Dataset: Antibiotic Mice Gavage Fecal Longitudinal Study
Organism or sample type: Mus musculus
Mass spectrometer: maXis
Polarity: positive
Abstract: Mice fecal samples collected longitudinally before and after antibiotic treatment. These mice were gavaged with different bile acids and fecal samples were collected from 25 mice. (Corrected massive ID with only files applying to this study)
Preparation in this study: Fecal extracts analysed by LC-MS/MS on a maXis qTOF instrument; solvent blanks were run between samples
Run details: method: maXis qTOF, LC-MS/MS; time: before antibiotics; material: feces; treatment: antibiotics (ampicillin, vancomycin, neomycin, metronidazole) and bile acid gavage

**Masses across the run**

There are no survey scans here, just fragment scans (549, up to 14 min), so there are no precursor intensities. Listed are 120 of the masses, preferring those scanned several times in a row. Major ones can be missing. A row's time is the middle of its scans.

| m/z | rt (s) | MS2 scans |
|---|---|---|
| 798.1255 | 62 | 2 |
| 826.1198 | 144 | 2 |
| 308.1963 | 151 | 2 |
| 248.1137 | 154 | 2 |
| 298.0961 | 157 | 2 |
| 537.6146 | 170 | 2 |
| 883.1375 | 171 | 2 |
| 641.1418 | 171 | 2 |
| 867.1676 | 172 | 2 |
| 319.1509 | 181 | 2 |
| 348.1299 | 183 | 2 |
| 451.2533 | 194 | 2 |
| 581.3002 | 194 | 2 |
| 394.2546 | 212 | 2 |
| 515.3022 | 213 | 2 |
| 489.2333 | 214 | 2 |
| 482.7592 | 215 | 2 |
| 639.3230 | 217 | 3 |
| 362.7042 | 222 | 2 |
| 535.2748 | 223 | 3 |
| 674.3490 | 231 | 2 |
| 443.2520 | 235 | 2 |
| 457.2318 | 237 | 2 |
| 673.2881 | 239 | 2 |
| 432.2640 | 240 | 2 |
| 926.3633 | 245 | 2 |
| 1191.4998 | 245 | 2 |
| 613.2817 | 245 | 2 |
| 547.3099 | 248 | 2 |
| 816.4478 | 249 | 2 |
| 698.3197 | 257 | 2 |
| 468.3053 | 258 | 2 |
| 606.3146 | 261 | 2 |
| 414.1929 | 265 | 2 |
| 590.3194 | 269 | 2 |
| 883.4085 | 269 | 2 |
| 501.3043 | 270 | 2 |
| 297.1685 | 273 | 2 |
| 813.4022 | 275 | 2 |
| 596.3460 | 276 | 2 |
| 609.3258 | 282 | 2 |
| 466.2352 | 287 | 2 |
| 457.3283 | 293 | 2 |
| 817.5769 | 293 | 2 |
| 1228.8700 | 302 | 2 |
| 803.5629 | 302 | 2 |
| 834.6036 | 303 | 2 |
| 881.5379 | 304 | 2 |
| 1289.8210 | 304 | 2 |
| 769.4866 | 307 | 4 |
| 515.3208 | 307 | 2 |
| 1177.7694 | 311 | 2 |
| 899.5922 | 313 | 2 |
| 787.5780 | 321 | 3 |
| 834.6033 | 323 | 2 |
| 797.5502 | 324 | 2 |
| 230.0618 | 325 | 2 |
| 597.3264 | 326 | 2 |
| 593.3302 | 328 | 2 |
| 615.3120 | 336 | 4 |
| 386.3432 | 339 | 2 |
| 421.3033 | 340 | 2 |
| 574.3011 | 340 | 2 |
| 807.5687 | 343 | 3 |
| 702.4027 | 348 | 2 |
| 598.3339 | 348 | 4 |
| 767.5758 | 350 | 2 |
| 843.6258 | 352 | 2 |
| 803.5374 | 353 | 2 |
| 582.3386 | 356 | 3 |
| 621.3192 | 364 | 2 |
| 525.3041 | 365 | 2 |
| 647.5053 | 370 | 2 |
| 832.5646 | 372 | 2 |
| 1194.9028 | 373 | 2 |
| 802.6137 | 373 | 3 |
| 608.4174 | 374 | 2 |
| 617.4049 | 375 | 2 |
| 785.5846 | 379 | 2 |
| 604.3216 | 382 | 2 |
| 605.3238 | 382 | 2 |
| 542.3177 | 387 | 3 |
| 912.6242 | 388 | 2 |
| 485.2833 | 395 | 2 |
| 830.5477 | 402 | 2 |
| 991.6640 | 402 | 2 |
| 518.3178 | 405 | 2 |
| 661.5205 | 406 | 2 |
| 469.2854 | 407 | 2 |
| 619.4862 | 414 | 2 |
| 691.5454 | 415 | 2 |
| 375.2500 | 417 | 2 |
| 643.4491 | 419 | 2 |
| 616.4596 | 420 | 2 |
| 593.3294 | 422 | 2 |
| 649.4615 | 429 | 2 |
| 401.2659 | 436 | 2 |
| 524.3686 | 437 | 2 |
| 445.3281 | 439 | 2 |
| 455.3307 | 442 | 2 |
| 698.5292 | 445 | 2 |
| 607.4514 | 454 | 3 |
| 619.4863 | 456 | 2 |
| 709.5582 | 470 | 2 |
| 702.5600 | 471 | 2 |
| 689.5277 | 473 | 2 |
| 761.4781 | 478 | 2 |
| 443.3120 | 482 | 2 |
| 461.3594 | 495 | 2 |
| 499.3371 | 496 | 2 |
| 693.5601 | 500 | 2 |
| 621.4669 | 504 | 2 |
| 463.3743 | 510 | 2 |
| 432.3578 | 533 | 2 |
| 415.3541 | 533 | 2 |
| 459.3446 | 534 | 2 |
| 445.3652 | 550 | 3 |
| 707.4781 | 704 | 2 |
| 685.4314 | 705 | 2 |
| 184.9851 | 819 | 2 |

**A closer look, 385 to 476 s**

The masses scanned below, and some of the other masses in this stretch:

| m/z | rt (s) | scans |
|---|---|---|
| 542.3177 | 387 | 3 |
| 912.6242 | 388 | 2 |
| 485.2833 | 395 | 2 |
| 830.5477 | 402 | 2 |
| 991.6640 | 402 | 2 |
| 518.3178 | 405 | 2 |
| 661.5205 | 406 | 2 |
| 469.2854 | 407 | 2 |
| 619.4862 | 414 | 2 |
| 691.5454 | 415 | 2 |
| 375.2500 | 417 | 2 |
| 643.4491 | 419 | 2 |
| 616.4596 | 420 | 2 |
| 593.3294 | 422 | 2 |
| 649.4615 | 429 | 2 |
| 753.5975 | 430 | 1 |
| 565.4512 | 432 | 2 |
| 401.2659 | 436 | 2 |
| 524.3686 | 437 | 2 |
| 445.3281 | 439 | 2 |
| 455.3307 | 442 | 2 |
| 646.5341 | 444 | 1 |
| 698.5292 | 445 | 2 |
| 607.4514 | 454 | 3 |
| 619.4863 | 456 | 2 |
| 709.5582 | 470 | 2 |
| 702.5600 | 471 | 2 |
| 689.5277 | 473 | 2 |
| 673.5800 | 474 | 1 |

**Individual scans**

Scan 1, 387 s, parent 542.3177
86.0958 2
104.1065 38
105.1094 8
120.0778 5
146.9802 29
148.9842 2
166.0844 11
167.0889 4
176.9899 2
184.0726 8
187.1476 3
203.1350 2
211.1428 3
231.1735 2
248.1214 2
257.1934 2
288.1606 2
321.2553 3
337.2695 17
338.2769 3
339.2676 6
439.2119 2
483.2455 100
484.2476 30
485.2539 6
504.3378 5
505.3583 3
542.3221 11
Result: Likely formula C26H50NO7P ([M+Na]+, ion C26H50NNaO7P+). Class: Glycerophospholipids.
Assigned peaks:
- 104.1065 C5H14NO+
- 120.0778 C6H11NNa+
- 166.0844 C7H13NNaO2+
- 337.2695 C19H38NaO3+
- 339.2676 C24H35O+
- 483.2455 C23H41NaO7P+ loss of C3H9N
- 542.3221 C26H50NNaO7P+ (precursor)

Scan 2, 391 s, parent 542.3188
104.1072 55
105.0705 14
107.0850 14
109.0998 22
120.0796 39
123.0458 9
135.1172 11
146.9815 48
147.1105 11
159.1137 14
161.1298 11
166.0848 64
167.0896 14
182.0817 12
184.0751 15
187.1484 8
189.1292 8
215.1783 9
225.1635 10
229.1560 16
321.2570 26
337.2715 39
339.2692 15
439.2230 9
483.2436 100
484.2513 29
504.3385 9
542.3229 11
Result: Best ion formula, uncertain: C26H50NNaO7P+. Class: Glycerophospholipids. A better scan would help confirm this.
Assigned peaks:
- 104.1072 C5H14NO+
- 105.0705 C8H9+
- 107.0850 C8H11+
- 120.0796 C8H10N+
- 135.1172 C10H15+
- 146.9815 C2H5NaO4P+
- 182.0817 C9H12NO3+
- 184.0751 C12H10NO+
- 187.1484 C14H19+
- 215.1783 C16H23+
- 225.1635 C17H21+
- 229.1560 C14H22NaO+
- 321.2570 C24H33+
- 339.2692 C24H35O+
- 439.2230 C21H37NaO6P+
- 542.3229 C26H50NNaO7P+ (precursor)

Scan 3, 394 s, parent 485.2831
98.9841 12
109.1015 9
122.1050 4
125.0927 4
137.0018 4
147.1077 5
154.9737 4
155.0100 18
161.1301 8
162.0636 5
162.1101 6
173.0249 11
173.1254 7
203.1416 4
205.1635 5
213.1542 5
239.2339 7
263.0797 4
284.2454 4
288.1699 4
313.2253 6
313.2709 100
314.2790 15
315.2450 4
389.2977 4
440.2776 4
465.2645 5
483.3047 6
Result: The ion is C22H46O9P+. A better scan would help confirm this.

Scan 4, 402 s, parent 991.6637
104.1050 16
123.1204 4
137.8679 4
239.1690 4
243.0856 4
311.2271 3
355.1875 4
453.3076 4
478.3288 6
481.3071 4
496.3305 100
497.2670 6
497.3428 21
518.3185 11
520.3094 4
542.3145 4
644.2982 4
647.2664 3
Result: The ion is C48H101N2O14P2+. A better scan would help confirm this.
Assigned peaks:
- 243.0856 C11H15O6+

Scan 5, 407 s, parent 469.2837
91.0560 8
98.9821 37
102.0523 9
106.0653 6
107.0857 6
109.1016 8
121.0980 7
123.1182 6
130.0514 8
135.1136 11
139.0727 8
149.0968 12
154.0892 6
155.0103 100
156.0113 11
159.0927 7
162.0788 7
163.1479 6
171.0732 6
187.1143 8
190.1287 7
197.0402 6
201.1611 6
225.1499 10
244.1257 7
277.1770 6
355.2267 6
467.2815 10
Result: Small ions: 163.1479 C12H19+, 149.0968 C10H13O+, 109.1016 C8H13+, 107.0857 C8H11+, 106.0653 C7H8N+. Formula: undetermined. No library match.

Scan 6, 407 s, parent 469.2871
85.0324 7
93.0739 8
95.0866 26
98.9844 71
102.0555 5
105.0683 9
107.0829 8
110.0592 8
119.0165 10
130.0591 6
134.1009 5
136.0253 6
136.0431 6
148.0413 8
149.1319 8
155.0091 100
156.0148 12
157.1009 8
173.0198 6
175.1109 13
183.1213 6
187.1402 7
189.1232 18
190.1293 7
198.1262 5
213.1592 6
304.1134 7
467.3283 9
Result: Small ions: 157.1009 C12H13+, 149.1319 C11H17+, 102.0555 C4H8NO2+. Formula: undetermined. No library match.

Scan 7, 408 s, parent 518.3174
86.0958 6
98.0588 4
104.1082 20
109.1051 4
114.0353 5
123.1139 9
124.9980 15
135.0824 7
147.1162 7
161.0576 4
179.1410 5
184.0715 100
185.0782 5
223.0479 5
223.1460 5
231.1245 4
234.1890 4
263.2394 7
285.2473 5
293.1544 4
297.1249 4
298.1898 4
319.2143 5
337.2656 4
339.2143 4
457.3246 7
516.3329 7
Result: Best ion formula, uncertain: C24H50NNaO7P+. A better scan would help confirm this.
Assigned peaks:
- 86.0958 C5H12N+
- 147.1162 C11H15+
- 179.1410 C10H20NaO+
- 185.0782 C7H14NaO4+

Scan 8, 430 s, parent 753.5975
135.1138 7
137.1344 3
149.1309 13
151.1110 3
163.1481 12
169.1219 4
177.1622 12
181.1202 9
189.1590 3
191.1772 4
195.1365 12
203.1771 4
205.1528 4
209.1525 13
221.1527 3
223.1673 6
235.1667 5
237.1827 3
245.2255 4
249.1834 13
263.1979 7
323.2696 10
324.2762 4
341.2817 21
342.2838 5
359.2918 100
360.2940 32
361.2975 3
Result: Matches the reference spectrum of Lithocholic acid. Formula C24H40O3, ion [2M+H]+, structure CC(CCC(=O)O)C1CCC2C3CCC4CC(O)CCC4(C)C3CCC12C. Belongs to Lipids and lipid-like molecules > Steroids and steroid derivatives.
Assigned peaks:
- 151.1110 C10H15O+
- 163.1481 C12H19+
- 169.1219 C10H17O2+
- 195.1365 C12H19O2+
- 209.1525 C13H21O2+
- 221.1527 C14H21O2+
- 245.2255 C18H29+
- 249.1834 C16H25O2+
- 341.2817 C24H37O+
- 359.2918 C24H39O2+

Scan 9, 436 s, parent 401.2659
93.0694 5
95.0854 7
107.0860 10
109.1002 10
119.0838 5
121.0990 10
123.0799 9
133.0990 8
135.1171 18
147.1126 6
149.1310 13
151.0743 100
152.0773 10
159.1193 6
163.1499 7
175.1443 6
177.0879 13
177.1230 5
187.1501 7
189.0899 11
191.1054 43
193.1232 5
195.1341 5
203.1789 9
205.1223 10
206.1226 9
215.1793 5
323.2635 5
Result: Likely formula C25H36O4 ([M+H]+, ion C25H37O4+). Class: Prenol lipids.
Assigned peaks:
- 93.0694 C7H9+
- 95.0854 C7H11+
- 107.0860 C8H11+
- 109.1002 C8H13+
- 123.0799 C8H11O+
- 135.1171 C10H15+
- 151.0743 C9H11O2+
- 189.0899 C12H13O2+
- 191.1054 C12H15O2+
- 193.1232 C12H17O2+
- 203.1789 C15H23+
- 205.1223 C13H17O2+
- 215.1793 C16H23+
Candidates for C25H36O4 [M+H]+, with the chance of each:
- 11'-carboxy-gamma-tocotrienol, CC(=CCCC1(C)CCc2cc(O)c(C)c(C)c2O1)CCC=C(C)CCC(=O)O: 0.50
- something else: 0.50

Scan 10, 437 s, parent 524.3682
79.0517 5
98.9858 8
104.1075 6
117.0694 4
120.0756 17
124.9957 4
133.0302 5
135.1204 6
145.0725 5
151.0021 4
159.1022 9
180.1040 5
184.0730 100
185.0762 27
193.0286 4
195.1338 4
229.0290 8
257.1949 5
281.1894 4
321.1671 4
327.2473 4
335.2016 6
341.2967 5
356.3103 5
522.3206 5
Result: [M+H]+ of LPC 18:0, C26H54NO7P (rule-based lipid annotation).
Assigned peaks:
- 104.1075 C5H14NO+
- 117.0694 C9H9+
- 159.1022 C8H15O3+
- 184.0730 C5H15NO4P+
- 281.1894 C20H25O+

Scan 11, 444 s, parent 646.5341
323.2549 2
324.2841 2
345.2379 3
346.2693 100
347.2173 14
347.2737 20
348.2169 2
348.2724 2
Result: Tentative formulas, best first: C35H72N3O7+ 0.33. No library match.

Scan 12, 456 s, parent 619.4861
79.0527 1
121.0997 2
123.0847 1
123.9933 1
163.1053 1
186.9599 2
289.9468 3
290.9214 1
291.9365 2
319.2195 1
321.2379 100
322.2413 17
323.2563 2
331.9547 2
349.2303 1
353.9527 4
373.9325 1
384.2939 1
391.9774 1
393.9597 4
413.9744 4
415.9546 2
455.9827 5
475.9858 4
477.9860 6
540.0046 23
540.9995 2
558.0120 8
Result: The ion is C36H68NaO6+.
Assigned peaks:
- 321.2379 C18H34NaO3+

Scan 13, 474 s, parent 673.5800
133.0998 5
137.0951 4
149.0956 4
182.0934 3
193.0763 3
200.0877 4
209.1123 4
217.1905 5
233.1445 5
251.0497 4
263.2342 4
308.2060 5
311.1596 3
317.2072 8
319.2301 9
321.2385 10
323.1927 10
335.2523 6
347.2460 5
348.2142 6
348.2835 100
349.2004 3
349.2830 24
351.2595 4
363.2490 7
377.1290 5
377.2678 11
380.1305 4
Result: Best ion formula, uncertain: C40H78N2NaO4+. A better scan would help confirm this.

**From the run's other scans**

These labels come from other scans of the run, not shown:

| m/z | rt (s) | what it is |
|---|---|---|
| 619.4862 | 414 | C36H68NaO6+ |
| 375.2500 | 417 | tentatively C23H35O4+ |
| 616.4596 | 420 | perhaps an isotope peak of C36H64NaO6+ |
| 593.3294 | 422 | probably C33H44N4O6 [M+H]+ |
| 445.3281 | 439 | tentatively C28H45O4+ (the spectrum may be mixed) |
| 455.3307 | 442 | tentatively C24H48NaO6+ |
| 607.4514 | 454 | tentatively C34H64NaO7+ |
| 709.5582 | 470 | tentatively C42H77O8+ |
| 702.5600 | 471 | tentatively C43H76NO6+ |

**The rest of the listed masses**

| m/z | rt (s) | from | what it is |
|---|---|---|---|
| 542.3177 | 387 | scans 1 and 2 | probably C26H50NO7P [M+Na]+ |
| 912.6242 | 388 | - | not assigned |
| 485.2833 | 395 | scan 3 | probably C22H46O9P+ |
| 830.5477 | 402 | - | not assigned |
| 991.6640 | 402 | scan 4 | probably C48H101N2O14P2+ |
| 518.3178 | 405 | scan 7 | tentatively C24H50NNaO7P+ |
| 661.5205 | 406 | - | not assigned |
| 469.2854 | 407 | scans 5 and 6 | not assigned |
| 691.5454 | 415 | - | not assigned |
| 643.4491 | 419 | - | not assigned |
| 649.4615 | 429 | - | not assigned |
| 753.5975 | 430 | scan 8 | putatively Lithocholic acid, C24H40O3 [2M+H]+ |
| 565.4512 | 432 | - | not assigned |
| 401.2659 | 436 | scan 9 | probably C25H36O4 [M+H]+ |
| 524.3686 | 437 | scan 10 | LPC 18:0, C26H54NO7P [M+H]+ |
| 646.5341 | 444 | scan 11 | not assigned |
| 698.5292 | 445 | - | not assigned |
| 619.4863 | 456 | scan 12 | C36H68NaO6+ |
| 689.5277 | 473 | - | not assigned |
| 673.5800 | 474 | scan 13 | tentatively C40H78N2NaO4+ |